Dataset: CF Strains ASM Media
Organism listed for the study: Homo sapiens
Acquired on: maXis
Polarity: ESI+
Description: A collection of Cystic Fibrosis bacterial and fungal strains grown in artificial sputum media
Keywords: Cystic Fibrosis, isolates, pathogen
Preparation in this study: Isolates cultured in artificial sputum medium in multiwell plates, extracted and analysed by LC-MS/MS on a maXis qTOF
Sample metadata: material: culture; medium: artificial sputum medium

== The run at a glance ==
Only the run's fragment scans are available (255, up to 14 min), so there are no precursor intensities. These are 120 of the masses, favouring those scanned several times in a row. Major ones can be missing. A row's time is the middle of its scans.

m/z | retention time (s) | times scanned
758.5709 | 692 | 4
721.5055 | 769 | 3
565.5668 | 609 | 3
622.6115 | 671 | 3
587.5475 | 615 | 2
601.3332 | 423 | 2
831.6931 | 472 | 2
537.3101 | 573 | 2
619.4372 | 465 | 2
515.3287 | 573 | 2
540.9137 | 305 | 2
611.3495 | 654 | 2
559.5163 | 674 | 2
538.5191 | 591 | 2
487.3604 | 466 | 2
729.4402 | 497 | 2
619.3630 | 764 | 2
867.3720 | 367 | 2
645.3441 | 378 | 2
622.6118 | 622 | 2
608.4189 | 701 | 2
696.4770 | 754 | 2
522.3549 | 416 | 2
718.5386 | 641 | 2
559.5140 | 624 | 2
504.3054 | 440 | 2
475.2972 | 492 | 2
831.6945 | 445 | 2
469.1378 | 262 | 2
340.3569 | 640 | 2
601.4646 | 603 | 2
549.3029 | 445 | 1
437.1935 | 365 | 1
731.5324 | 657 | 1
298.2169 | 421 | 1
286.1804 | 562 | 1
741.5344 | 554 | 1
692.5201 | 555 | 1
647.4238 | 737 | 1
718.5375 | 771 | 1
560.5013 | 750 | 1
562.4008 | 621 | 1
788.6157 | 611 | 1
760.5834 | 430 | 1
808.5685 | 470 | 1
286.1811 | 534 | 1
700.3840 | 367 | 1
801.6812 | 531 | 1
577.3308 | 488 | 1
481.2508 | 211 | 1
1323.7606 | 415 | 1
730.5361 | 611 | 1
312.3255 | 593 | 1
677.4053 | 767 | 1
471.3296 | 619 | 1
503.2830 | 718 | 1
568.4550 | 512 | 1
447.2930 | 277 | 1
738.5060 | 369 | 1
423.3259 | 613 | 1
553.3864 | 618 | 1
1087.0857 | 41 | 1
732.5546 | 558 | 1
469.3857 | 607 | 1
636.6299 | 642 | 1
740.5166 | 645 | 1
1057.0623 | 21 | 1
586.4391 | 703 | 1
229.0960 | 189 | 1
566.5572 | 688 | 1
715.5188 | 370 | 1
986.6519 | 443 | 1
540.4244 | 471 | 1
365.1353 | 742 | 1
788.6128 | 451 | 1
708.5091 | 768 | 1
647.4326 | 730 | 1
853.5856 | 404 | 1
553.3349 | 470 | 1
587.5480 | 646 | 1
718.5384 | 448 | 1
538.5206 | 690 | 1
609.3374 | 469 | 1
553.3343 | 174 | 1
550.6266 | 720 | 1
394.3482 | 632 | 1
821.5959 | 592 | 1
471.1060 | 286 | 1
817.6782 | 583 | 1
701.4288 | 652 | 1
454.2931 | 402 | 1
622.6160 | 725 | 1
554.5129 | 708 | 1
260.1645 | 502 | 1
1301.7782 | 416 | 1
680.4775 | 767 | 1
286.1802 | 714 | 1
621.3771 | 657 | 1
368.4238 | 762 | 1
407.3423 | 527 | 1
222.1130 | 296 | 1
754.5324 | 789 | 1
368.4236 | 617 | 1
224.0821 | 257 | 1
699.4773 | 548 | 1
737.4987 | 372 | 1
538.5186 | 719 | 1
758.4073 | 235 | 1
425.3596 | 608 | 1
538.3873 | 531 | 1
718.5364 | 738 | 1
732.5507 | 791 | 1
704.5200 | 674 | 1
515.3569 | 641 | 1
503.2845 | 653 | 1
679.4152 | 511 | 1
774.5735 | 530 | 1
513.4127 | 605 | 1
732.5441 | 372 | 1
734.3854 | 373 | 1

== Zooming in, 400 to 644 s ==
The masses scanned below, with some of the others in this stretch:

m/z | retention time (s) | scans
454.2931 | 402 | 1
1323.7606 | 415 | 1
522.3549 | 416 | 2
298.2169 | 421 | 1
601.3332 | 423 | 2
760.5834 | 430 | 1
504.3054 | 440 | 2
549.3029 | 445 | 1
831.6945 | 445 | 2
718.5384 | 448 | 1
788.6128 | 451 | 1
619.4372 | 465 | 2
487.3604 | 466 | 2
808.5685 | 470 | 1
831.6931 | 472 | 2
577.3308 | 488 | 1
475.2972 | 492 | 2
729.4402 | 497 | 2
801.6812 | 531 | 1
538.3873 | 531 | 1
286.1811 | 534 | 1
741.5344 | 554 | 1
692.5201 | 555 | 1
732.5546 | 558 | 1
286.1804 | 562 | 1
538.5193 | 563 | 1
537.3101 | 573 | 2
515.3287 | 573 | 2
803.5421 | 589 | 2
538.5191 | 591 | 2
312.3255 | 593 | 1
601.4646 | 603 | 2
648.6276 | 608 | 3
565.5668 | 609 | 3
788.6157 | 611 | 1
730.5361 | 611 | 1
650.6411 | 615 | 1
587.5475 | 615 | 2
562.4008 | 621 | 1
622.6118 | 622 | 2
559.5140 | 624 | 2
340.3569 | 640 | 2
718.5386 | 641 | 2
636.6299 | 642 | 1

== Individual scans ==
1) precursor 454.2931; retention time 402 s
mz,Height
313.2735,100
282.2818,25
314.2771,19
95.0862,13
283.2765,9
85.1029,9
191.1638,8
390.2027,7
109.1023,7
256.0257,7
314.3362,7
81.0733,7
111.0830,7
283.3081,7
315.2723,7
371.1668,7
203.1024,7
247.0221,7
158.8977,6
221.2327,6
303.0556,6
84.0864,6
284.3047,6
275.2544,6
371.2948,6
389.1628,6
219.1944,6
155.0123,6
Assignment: Fragments are those of a lysophosphatidylethanolamine. Mass fits LPE 16:0, C21H44NO7P, as [M+H]+. The spectrum gives chain length, not branching or attachment site.
Peaks:
  95.0862 C7H11+
  109.1023 C8H13+
  191.1638 C10H23O3+
  219.1944 C12H27O3+
  313.2735 C19H37O3+ (loss of C2H8NO4P)

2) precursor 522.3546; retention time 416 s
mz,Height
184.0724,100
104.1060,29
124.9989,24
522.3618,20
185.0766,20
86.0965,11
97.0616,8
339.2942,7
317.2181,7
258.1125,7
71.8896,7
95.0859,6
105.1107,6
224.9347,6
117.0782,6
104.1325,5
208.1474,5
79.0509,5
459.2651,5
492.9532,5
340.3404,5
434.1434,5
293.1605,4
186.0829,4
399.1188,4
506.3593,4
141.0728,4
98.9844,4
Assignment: LPC 18:1, C26H52NO7P, [M+H]+; lysophosphatidylcholine by its class-specific fragments.
Peaks:
  86.0965 C5H12N+
  95.0859 C7H11+
  104.1060 C5H14NO+
  124.9989 C2H6O4P+
  184.0724 C5H15NO4P+
  522.3618 precursor

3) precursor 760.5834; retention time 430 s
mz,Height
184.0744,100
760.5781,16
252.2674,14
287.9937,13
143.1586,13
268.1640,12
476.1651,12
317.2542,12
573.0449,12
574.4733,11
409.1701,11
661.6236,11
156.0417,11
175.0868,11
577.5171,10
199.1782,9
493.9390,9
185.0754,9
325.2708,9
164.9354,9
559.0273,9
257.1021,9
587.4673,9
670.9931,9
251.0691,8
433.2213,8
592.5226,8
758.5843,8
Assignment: Level 3: PC 34:1 | C42H82NO8P | [M+H]+. Only the total of carbons and double bonds is known.
Peaks:
  156.0417 C3H11NO4P+
  252.2674 C17H34N+
  577.5171 C37H69O4+ (loss of C5H14NO4P)
  760.5781 precursor

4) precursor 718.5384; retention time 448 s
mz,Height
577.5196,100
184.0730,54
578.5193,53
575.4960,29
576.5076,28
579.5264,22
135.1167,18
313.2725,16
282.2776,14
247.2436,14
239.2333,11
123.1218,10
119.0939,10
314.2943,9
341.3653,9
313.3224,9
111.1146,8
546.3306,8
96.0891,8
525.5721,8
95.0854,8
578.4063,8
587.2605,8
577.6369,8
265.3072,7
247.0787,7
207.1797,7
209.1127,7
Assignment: Ion formula C39H77NO8P+; adduct and structure open.
Peaks:
  95.0854 C7H11+
  135.1167 C10H15+
  184.0730 C5H15NO4P+
  247.2436 C18H31+
  282.2776 C18H36NO+
  313.2725 C19H37O3+
  576.5076 C33H71NO4P+ (loss of C6H6O4)
  577.5196 C37H69O4+ (loss of C2H8NO4P)

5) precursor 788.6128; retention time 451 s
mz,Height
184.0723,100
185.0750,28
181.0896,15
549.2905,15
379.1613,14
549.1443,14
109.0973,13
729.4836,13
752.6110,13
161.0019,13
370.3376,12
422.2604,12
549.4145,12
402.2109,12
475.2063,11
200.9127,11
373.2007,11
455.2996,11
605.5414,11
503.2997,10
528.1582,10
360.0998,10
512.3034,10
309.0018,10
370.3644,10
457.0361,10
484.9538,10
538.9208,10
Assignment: Fragments are those of a phosphatidylcholine. Mass fits PC 36:1, C44H86NO8P, as [M+H]+.
Peaks:
  184.0723 C5H15NO4P+

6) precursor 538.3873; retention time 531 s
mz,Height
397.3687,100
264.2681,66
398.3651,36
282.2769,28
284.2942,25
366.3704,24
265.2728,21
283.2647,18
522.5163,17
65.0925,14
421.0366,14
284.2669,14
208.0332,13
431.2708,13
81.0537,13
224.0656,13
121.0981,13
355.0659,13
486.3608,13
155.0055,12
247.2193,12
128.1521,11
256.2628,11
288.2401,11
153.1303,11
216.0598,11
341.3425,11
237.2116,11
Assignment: LPE 22:0, C27H56NO7P, [M+H]+; lysophosphatidylethanolamine by its class-specific fragments.
Peaks:
  256.2628 C16H34NO+
  264.2681 C18H34N+
  282.2769 C18H36NO+
  283.2647 C18H35O2+
  284.2942 C18H38NO+
  341.3425 C22H45O2+ (loss of C5H12NO5P)
  366.3704 C24H48NO+ (loss of C3H9O6P)
  397.3687 C25H49O3+ (loss of C2H8NO4P)
  398.3651 C24H48NO3+ (loss of C3H9O4P)

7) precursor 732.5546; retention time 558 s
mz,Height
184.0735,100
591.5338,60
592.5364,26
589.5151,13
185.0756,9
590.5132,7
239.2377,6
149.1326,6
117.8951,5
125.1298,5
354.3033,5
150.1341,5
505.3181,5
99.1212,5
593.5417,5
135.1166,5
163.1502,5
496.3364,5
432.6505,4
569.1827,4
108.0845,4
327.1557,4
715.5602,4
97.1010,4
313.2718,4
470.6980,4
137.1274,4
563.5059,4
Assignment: Ion formula C40H79NO8P+; adduct and structure open.
Peaks:
  97.1010 C7H13+
  135.1166 C10H15+
  149.1326 C11H17+
  184.0735 C5H15NO4P+
  239.2377 C16H31O+
  313.2718 C19H37O3+
  327.1557 C13H28O7P+
  354.3033 C21H40NO3+
  496.3364 C24H51NO7P+
  590.5132 C37H68NO4+
  591.5338 C38H71O4+ (loss of C2H8NO4P)

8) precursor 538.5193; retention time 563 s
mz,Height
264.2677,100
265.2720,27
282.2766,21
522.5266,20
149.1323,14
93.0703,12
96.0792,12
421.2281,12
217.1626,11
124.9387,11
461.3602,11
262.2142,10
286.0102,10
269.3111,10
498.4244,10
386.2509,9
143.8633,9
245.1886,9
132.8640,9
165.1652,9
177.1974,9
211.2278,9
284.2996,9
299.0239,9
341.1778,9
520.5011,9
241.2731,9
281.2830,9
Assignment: Level 3: Cer 18:1;O2/16:0 | C34H67NO3 | [M+H]+.
Peaks:
  93.0703 C7H9+
  149.1323 C11H17+
  165.1652 C12H21+
  245.1886 C17H25O+
  264.2677 C18H34N+
  281.2830 C19H37O+

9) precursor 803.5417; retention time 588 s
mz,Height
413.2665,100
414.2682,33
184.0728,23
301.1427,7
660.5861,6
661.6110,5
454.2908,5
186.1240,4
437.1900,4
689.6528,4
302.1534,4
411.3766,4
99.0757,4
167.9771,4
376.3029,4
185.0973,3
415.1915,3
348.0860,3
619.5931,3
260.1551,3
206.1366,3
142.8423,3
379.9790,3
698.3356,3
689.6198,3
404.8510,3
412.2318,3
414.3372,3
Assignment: Ion formula C48H76NaO8+; adduct and structure open.

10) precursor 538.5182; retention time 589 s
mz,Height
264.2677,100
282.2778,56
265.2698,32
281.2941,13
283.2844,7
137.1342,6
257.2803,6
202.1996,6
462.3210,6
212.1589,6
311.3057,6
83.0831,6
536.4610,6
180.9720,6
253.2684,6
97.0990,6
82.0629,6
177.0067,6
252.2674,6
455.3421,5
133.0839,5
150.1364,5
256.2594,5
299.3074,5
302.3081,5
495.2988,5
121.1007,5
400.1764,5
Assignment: Level 3: Cer 18:1;O2/16:0 | C34H67NO3 | [M+H]+.
Peaks:
  121.1007 C9H13+
  252.2674 C17H34N+
  264.2677 C18H34N+
  282.2778 C18H36NO+
  302.3081 C18H40NO2+

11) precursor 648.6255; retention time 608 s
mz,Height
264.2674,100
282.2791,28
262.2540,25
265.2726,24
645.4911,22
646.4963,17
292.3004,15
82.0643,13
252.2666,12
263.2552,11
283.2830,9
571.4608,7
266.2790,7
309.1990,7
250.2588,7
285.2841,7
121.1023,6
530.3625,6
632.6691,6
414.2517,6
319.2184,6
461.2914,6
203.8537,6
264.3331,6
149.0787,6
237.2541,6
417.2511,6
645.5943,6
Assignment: Cer 18:1;O2/24:1, C42H81NO3, [M+H]+; ceramide by its class-specific fragments.
Peaks:
  82.0643 C5H8N+
  121.1023 C9H13+
  252.2666 C17H34N+
  262.2540 C18H32N+
  264.2674 C18H34N+
  282.2791 C18H36NO+
  292.3004 C20H38N+

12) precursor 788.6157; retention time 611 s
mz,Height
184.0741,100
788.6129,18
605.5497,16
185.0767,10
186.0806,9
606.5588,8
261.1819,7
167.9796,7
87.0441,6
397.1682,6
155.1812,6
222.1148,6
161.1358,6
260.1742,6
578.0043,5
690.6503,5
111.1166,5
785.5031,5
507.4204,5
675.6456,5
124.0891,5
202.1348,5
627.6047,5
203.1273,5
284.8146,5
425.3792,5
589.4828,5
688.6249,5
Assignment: Lipid: PC 36:1 (C44H86NO8P, [M+H]+). Sum composition; the individual chains are not resolved.
Peaks:
  87.0441 C4H7O2+
  111.1166 C8H15+
  184.0741 C5H15NO4P+
  203.1273 C10H19O4+
  425.3792 C30H49O+
  605.5497 C39H73O4+ (loss of C5H14NO4P)
  688.6249 C44H82NO4+
  788.6129 precursor

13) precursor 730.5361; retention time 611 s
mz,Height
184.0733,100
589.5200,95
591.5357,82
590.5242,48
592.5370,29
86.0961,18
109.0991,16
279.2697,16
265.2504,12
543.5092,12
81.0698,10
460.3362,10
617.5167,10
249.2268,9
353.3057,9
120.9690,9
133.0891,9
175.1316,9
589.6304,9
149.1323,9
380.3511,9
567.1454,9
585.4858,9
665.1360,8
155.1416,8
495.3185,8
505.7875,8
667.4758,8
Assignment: Ion formula C40H77NO8P+; adduct and structure open. Class: Glycerophospholipids.
Peaks:
  81.0698 C6H9+
  86.0961 C5H12N+
  120.9690 C2H2O4P+
  149.1323 C11H17+
  175.1316 C9H19O3+
  184.0733 C5H15NO4P+
  265.2504 C18H33O+
  279.2697 C19H35O+
  353.3057 C22H41O3+
  380.3511 C24H46NO2+
  585.4858 C38H65O4+
  589.5200 C38H69O4+ (loss of C2H8NO4P)
  590.5242 C34H73NO4P+ (loss of C6H4O4)
  591.5357 C38H71O4+ (loss of C2H6NO4P)
  617.5167 C39H69O5+

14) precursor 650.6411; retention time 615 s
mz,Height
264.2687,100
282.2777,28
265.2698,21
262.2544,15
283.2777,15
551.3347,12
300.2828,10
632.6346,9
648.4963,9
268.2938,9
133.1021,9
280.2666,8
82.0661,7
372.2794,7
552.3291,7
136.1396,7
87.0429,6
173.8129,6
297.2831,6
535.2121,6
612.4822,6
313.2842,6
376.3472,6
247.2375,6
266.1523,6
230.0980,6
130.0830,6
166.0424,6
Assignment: Level 3: Cer 18:1;O2/24:0 | C42H83NO3 | [M+H]+.
Peaks:
  82.0661 C5H8N+
  87.0429 C4H7O2+
  133.1021 C10H13+
  262.2544 C18H32N+
  264.2687 C18H34N+
  282.2777 C18H36NO+
  632.6346 C42H82NO2+ (loss of H2O)

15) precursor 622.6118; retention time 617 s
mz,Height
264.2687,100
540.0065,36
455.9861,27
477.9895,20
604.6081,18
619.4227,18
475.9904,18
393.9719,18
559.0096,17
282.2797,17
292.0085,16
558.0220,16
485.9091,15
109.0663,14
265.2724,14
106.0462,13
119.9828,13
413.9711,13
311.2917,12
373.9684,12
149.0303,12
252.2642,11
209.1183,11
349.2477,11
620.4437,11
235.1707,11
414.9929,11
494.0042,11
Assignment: Level 3: Cer 18:1;O2/22:0 | C40H79NO3 | [M+H]+.
Peaks:
  235.1707 C15H23O2+
  264.2687 C18H34N+
  282.2797 C18H36NO+
  604.6081 C40H78NO2+ (loss of H2O)

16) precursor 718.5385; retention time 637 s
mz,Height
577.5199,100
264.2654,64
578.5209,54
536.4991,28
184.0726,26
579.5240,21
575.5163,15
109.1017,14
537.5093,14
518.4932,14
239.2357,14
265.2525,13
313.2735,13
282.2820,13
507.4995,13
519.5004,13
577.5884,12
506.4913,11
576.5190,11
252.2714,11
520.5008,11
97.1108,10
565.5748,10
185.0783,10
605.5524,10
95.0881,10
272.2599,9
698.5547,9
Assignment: Ion formula C39H77NO8P+; adduct and structure open.
Peaks:
  109.1017 C8H13+
  184.0726 C5H15NO4P+
  239.2357 C16H31O+
  265.2525 C18H33O+
  272.2599 C16H34NO2+
  313.2735 C19H37O3+
  506.4913 C33H64NO2+
  518.4932 C34H64NO2+
  575.5163 C34H72O4P+ (loss of C5H5NO4)
  577.5199 C37H69O4+ (loss of C2H8NO4P)

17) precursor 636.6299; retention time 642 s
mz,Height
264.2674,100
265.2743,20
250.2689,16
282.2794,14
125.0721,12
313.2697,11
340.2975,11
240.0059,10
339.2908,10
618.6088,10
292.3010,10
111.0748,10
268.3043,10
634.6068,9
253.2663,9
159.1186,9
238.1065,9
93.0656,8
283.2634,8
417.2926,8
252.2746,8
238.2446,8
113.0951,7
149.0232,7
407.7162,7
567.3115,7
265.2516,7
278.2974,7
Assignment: Level 3: Cer 18:1;O2/23:0 | C41H81NO3 | [M+H]+.
Peaks:
  113.0951 C7H13O+
  264.2674 C18H34N+
  265.2516 C18H33O+
  282.2794 C18H36NO+
  283.2634 C18H35O2+
  292.3010 C20H38N+
  339.2908 C21H39O3+

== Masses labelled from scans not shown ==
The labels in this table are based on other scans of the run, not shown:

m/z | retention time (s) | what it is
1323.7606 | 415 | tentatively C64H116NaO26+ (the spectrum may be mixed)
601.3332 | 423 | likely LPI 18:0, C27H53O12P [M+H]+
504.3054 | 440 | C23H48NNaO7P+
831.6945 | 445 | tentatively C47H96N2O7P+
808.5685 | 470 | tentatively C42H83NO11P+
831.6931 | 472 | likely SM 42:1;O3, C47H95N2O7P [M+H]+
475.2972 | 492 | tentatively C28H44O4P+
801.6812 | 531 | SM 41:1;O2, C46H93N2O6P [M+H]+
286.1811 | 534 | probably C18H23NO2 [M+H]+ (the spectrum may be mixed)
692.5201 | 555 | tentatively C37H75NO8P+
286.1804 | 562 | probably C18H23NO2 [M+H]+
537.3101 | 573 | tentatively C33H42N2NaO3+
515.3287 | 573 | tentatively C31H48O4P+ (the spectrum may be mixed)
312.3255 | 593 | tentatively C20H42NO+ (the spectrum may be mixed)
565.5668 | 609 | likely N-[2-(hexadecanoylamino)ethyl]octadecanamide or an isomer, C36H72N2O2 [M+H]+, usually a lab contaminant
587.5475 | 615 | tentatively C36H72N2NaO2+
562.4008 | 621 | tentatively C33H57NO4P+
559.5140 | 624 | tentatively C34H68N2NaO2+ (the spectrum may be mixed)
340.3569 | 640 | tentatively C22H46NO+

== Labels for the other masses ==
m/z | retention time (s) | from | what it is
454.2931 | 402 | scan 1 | LPE 16:0, C21H44NO7P [M+H]+
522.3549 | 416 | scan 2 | LPC 18:1, C26H52NO7P [M+H]+
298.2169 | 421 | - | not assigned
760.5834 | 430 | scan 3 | PC 34:1, C42H82NO8P [M+H]+
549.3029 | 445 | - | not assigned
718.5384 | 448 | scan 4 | C39H77NO8P+
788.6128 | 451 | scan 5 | PC 36:1, C44H86NO8P [M+H]+
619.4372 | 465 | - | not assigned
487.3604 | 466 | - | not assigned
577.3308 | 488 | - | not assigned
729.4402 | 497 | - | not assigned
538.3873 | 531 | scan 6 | LPE 22:0, C27H56NO7P [M+H]+
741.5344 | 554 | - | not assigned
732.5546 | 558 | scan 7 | C40H79NO8P+
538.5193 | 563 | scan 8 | Cer 18:1;O2/16:0, C34H67NO3 [M+H]+
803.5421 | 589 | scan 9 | C48H76NaO8+
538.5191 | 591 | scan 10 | Cer 18:1;O2/16:0, C34H67NO3 [M+H]+
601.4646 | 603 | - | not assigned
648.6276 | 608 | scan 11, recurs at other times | Cer 18:1;O2/24:1, C42H81NO3 [M+H]+ (perhaps background, or a peak's tail)
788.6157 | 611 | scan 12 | PC 36:1, C44H86NO8P [M+H]+
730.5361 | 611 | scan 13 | C40H77NO8P+
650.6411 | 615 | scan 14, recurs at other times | Cer 18:1;O2/24:0, C42H83NO3 [M+H]+ (perhaps background, or a peak's tail)
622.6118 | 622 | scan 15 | Cer 18:1;O2/22:0, C40H79NO3 [M+H]+
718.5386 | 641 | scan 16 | C39H77NO8P+
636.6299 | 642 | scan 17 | Cer 18:1;O2/23:0, C41H81NO3 [M+H]+